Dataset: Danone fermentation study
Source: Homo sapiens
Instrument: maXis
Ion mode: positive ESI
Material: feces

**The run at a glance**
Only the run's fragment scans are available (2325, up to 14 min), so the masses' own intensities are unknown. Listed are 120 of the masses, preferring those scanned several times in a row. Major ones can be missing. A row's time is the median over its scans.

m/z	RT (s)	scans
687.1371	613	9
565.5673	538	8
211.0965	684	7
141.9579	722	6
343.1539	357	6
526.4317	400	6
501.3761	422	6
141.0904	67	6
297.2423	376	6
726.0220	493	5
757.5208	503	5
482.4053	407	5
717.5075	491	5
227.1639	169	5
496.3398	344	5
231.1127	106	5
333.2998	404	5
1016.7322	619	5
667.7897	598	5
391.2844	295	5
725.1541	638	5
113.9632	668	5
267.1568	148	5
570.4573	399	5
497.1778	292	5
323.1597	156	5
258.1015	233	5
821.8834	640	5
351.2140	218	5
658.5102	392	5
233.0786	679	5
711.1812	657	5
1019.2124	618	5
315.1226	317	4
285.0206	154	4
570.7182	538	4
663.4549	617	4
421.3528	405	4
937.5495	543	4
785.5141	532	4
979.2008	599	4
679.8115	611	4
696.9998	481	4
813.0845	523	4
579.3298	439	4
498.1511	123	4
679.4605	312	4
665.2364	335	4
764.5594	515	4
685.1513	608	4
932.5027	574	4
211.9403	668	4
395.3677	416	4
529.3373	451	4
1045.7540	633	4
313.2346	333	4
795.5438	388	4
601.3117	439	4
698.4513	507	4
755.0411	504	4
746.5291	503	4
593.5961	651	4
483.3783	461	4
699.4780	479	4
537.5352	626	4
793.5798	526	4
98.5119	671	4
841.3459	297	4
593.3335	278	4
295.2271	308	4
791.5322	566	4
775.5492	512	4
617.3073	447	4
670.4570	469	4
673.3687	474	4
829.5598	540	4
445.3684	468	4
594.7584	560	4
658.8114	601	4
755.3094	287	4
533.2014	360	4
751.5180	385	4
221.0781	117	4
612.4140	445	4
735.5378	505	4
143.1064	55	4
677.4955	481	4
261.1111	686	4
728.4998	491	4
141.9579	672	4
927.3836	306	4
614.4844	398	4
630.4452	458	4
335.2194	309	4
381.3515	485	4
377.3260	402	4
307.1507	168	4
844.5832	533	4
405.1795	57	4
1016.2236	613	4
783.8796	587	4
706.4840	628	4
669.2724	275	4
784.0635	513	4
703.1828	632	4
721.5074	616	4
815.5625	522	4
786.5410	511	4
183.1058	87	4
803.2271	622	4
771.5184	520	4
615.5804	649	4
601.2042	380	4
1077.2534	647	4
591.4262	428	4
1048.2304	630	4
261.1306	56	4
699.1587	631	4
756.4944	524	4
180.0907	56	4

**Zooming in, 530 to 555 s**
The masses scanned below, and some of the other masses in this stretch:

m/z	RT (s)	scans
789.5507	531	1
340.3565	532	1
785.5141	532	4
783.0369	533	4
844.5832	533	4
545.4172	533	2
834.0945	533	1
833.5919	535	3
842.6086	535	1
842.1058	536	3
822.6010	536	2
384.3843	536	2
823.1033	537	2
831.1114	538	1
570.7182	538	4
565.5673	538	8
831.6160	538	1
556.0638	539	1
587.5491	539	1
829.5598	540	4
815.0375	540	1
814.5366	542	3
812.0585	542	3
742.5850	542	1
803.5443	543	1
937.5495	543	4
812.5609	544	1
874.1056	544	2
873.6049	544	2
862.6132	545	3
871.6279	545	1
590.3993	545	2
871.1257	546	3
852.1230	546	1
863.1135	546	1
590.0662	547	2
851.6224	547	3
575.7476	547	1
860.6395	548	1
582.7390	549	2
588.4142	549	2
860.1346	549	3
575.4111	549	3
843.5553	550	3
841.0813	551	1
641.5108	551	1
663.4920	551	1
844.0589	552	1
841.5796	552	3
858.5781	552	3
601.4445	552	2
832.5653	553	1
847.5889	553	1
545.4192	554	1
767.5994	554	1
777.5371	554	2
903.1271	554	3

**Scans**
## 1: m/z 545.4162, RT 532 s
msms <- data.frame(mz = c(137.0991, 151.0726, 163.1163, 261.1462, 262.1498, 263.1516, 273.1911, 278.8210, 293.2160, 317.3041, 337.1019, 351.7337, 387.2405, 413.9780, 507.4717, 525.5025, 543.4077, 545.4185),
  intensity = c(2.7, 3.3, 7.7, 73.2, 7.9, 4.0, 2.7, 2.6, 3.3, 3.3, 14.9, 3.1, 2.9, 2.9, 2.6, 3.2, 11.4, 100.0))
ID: Tentative composition C34H57O5+. This scan alone may not settle the call.

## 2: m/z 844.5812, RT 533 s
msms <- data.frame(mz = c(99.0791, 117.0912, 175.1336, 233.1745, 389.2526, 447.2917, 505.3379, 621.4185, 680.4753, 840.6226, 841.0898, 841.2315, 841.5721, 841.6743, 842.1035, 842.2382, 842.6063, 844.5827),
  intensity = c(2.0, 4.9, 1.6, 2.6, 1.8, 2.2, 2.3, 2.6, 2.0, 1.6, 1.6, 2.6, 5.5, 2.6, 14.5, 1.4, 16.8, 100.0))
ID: Small ions: 117.0912 C6H13O2+.

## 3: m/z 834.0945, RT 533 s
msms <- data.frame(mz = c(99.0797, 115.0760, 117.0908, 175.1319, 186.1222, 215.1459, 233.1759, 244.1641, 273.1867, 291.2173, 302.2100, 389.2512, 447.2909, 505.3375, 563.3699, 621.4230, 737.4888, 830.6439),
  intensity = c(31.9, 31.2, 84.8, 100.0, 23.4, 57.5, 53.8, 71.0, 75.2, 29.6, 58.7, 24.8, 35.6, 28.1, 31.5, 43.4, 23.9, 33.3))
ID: Small ions: 115.0760 C6H11O2+.

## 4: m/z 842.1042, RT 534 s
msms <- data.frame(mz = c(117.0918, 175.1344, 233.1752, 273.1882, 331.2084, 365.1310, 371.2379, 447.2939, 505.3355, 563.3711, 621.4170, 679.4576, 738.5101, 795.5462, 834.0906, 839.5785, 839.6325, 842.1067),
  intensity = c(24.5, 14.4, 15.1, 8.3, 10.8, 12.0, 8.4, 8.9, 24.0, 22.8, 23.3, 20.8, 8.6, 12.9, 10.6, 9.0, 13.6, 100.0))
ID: Small ions: 117.0918 C6H13O2+.

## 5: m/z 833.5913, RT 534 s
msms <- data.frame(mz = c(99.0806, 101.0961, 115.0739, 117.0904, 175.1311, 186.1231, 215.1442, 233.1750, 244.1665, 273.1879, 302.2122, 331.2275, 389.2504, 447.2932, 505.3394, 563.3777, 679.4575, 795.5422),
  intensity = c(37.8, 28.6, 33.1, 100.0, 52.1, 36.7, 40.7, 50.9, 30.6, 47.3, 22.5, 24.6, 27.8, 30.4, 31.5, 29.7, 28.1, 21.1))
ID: Small ions: 101.0961 C6H13O+, 99.0806 C6H11O+.

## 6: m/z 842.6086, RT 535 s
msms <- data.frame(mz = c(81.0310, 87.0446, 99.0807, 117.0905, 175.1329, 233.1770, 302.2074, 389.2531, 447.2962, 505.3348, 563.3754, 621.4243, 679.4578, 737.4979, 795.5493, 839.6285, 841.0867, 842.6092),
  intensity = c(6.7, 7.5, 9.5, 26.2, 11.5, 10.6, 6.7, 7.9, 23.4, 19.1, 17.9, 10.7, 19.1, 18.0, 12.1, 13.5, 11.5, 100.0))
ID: Small ions: 99.0807 C6H11O+, 87.0446 C4H7O2+.

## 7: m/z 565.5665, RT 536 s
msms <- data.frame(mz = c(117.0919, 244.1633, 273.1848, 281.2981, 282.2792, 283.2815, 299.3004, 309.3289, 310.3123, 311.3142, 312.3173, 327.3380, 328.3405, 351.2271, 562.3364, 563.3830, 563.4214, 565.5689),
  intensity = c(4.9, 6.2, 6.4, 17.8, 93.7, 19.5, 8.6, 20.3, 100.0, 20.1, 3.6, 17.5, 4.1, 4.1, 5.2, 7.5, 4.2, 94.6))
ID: The ion is C36H73N2O2+. This scan alone may not settle the call.

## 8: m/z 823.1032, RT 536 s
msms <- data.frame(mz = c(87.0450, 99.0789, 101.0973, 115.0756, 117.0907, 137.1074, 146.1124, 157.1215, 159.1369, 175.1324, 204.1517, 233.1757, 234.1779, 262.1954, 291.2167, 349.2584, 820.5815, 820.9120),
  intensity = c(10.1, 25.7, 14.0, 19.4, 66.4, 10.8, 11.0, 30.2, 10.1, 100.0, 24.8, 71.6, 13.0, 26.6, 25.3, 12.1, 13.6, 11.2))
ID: Small ions: 137.1074 C8H13N2+, 115.0756 C6H11O2+.

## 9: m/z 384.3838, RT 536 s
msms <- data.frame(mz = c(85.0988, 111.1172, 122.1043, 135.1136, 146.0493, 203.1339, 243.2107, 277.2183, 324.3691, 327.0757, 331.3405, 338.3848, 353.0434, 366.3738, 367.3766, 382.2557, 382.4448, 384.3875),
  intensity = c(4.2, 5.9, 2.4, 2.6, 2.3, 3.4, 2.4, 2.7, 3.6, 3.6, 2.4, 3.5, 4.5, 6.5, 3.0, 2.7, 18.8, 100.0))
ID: Losses from the precursor: H2O to 366.3738. Small ions: 111.1172 C8H15+.

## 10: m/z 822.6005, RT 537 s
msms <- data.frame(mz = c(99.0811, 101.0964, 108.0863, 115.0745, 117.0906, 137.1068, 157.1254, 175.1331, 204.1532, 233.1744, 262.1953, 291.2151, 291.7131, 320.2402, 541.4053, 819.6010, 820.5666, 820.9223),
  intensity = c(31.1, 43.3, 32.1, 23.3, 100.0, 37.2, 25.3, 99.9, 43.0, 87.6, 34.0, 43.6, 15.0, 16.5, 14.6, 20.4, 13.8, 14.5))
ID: Small ions: 137.1068 C8H13N2+, 101.0964 C6H13O+, 99.0811 C6H11O+.

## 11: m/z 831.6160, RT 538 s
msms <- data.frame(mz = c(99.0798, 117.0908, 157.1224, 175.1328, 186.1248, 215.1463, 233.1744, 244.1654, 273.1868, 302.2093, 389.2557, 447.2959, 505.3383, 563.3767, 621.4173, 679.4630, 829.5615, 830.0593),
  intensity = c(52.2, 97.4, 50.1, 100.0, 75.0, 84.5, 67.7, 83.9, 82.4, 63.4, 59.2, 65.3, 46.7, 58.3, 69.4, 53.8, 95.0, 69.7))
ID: Small ions: 157.1224 C9H17O2+.

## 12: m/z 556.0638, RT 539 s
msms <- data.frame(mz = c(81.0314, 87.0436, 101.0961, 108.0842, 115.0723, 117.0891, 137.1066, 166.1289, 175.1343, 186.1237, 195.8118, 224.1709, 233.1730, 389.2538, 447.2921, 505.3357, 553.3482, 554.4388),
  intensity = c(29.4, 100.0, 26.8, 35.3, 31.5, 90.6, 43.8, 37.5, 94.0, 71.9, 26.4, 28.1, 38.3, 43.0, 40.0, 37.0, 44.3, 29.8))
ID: Small ions: 137.1066 C8H13N2+, 101.0961 C6H13O+, 87.0436 C4H7O2+.

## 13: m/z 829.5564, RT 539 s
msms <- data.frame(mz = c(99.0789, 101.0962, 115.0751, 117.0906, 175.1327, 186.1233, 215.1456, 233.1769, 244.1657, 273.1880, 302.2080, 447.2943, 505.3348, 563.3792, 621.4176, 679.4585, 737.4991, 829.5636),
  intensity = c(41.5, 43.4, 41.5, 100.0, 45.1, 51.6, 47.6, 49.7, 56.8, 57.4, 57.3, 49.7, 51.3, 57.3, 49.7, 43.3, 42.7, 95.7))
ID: Small ions: 101.0962 C6H13O+.

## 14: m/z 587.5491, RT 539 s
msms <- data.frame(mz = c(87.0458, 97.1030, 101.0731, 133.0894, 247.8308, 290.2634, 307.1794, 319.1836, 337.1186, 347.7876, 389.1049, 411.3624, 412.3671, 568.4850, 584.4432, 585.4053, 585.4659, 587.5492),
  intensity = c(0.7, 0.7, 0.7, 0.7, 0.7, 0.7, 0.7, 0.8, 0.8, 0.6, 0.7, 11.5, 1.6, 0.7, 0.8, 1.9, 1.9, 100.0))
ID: Tentative composition C36H72N2NaO2+. Another ion of the same compound would help confirm this.

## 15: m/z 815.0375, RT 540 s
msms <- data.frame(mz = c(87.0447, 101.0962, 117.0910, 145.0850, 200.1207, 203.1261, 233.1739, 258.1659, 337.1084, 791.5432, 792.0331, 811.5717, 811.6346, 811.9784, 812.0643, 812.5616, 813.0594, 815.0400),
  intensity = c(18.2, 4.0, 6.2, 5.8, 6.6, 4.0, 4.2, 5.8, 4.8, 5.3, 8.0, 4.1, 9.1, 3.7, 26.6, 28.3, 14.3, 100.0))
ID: Small ions: 117.0910 C6H13O2+, 101.0962 C6H13O+, 87.0447 C4H7O2+.

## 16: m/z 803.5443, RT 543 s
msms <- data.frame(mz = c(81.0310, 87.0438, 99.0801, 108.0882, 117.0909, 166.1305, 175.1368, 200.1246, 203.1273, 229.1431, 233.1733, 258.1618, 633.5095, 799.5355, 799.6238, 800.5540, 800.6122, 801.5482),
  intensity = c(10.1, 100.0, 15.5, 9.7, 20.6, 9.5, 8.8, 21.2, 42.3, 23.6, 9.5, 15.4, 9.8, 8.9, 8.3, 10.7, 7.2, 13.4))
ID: Tentative composition C48H76NaO8+. This scan alone may not settle the call. (p = 0.74).
Peaks: 81.0310 = C3H6NaO+ | 87.0438 = C4H7O2+ | 99.0801 = C6H11O+ | 117.0909 = C6H13O2+ | 203.1273 = C10H19O4+ | 229.1431 = C12H21O4+ | 233.1733 = C12H25O4+ | 258.1618 = C17H22O2+• | 633.5095 = C39H69O6+

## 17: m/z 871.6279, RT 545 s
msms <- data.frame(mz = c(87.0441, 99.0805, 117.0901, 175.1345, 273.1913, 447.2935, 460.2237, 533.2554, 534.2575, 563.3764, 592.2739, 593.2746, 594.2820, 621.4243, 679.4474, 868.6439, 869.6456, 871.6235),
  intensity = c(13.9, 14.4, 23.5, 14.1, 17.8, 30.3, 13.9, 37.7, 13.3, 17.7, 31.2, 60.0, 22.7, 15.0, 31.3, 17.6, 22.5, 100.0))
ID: Small ions: 99.0805 C6H11O+, 87.0441 C4H7O2+.

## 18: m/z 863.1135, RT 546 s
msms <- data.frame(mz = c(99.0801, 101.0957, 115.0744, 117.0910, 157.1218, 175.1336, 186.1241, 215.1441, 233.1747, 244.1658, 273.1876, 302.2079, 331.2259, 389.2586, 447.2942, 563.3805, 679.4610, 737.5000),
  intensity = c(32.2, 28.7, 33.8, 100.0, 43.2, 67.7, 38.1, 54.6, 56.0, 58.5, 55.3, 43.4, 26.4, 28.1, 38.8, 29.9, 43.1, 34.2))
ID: Small ions: 117.0910 C6H13O2+.

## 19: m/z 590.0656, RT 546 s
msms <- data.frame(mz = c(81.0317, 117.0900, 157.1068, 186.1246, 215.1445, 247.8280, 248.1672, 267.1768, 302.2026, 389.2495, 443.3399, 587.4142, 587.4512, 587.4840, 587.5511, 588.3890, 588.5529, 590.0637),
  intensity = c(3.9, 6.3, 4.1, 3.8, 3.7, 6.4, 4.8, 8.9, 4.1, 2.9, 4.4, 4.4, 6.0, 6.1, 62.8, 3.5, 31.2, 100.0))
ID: Likely inorganic or metal-containing ion. (p = 0.80)

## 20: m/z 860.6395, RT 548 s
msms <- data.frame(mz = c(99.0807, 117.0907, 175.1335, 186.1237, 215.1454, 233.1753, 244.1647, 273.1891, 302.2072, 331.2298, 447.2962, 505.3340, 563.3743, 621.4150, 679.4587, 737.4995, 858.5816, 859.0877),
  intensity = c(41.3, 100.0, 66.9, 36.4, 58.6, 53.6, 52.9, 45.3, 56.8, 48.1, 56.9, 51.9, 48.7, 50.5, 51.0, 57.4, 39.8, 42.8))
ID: Small ions: 99.0807 C6H11O+.

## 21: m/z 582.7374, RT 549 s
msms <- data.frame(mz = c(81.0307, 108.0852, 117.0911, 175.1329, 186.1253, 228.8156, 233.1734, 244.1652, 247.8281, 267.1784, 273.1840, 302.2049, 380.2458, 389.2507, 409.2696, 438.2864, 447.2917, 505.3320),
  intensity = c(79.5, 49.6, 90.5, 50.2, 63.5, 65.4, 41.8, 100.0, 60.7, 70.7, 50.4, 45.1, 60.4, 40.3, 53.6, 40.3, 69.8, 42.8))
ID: Small ions: 117.0911 C6H13O2+.

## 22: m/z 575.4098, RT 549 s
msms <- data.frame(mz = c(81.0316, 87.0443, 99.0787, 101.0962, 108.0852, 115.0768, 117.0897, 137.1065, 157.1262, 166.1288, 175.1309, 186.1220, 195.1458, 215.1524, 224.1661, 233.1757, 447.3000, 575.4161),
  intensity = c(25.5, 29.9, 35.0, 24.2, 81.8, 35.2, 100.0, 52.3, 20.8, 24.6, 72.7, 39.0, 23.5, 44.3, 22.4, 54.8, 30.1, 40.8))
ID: Small ions: 137.1065 C8H13N2+, 101.0962 C6H13O+, 87.0443 C4H7O2+.

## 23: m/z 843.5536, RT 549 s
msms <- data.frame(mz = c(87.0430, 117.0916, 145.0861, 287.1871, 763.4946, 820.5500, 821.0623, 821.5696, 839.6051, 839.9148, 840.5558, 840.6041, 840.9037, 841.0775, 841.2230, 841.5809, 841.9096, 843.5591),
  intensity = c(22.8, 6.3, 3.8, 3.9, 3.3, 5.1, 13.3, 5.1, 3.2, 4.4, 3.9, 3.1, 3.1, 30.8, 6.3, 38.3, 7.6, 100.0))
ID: Small ions: 145.0861 C7H13O3+, 117.0916 C6H13O2+, 87.0430 C4H7O2+.

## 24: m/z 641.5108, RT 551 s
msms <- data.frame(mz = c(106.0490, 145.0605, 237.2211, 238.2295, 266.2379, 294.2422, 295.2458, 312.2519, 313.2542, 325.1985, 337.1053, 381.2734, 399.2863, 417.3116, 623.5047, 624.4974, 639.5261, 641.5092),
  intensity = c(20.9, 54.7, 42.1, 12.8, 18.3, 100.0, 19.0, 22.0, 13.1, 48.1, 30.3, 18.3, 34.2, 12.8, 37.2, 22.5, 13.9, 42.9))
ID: C36H69N2O7+; most likely C36H68N2O7 as [M+H]+. No structure assigned. (p = 0.91). Class: Carboxylic acids and derivatives.
Peaks: 106.0490 = C3H8NO3+ | 145.0605 = C5H9N2O3+ | 237.2211 = C16H29O+ | 294.2422 = C18H32NO2+ | 312.2519 = C18H34NO3+ | 381.2734 = C21H37N2O4+ | 399.2863 = C21H39N2O5+ | 641.5092 = C36H69N2O7+ precursor
Possible structures for C36H68N2O7 [M+H]+ (probability): Topostin D (D640), CCCCCCCCCCCCCC(CC(=O)NCC(=O)NC(CO)C(=O)O)OC(=O)CCCCCCCCCCCC(C)C 14% | CC(C)CCCCCCCCCCCC(=O)OC(CCCCCCCCCCC(C)C)CC(=O)NCC(=O)NC(CO)C(=O)O 14% | NAGlySer 15:0/16:0, CCCCCCCCCCCCCCC(=O)OC(CCCCCCCC)CCCCCCC(=O)NCC(=O)NC(CO)C(=O)O 4% | not listed 68%

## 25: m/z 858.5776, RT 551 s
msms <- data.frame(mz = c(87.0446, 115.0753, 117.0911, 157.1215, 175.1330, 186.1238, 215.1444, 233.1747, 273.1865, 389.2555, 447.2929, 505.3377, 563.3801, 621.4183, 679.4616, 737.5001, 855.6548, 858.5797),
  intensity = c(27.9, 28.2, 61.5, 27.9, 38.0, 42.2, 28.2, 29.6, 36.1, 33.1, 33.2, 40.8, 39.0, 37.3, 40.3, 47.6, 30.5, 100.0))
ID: Small ions: 117.0911 C6H13O2+, 115.0753 C6H11O2+, 87.0446 C4H7O2+.

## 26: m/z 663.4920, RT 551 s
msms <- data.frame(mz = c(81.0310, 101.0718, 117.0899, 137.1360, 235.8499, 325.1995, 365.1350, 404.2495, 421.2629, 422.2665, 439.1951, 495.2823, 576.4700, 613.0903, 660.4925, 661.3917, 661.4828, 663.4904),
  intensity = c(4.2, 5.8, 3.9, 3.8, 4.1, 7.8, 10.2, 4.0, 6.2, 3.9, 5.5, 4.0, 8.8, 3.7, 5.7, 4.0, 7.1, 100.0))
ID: Appears at about the same time as scan 24, and the two masses fit one molecule, C36H68N2O7, as [M+H]+ there and [M+Na]+ here. That would make the ion C36H68N2NaO7+.

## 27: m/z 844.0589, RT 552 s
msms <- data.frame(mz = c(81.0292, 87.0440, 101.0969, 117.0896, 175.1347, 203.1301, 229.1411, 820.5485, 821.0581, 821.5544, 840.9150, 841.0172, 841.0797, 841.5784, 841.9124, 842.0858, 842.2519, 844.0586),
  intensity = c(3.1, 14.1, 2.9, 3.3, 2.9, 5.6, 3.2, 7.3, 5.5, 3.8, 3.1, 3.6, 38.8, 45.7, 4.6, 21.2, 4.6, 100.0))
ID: Small ions: 101.0969 C6H13O+, 87.0440 C4H7O2+.

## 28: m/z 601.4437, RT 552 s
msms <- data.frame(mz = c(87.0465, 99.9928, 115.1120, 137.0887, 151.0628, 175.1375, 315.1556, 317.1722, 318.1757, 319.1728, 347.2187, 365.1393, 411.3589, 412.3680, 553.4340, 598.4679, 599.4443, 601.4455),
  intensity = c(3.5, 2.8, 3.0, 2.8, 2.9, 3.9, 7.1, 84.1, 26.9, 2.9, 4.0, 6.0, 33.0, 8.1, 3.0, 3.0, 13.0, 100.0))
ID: Tentative composition C37H61O6+. This scan alone may not settle the call.

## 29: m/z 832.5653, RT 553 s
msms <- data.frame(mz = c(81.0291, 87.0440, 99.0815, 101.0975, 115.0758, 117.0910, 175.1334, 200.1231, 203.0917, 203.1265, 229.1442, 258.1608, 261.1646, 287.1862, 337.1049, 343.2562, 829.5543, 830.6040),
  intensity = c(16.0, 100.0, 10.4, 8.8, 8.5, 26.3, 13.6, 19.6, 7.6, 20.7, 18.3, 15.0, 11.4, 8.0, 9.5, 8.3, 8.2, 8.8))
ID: Small ions: 117.0910 C6H13O2+, 115.0758 C6H11O2+, 87.0440 C4H7O2+.

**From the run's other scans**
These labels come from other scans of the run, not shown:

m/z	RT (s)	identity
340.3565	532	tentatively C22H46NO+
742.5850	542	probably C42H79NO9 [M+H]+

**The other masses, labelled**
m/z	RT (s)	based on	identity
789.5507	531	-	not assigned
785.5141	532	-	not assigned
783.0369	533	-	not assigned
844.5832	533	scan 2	not assigned
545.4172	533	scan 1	tentatively C34H57O5+
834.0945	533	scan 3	not assigned
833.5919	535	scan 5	not assigned
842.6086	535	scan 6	not assigned
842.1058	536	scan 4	not assigned
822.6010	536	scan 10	not assigned
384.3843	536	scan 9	not assigned
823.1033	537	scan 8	not assigned
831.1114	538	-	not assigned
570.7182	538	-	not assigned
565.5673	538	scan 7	probably C36H73N2O2+
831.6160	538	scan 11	not assigned
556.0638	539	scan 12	not assigned
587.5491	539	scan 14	tentatively C36H72N2NaO2+
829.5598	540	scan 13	not assigned
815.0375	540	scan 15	not assigned
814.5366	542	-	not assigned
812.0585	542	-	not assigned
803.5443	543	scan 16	tentatively C48H76NaO8+
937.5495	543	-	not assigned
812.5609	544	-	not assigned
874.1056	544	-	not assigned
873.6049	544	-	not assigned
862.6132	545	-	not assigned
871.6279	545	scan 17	not assigned
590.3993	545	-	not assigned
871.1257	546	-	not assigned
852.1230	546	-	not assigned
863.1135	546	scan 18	not assigned
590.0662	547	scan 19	probably an inorganic or metal-containing ion
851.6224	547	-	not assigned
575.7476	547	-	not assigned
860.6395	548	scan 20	not assigned
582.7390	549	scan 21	not assigned
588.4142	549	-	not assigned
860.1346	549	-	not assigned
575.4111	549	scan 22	not assigned
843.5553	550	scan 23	not assigned
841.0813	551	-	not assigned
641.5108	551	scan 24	probably C36H68N2O7 [M+H]+
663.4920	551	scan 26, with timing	probably [M+Na]+ of the molecule that gives 641.5108 (C36H68N2O7)
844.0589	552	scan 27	not assigned
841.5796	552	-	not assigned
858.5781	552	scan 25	not assigned
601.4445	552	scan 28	tentatively C37H61O6+
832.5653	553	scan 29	not assigned
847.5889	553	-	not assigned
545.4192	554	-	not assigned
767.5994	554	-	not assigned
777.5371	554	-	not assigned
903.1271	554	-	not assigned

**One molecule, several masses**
- At 551 s, 2 masses probably come from one molecule, C36H68N2O7: 641.5108 [M+H]+ and 663.4920 [M+Na]+.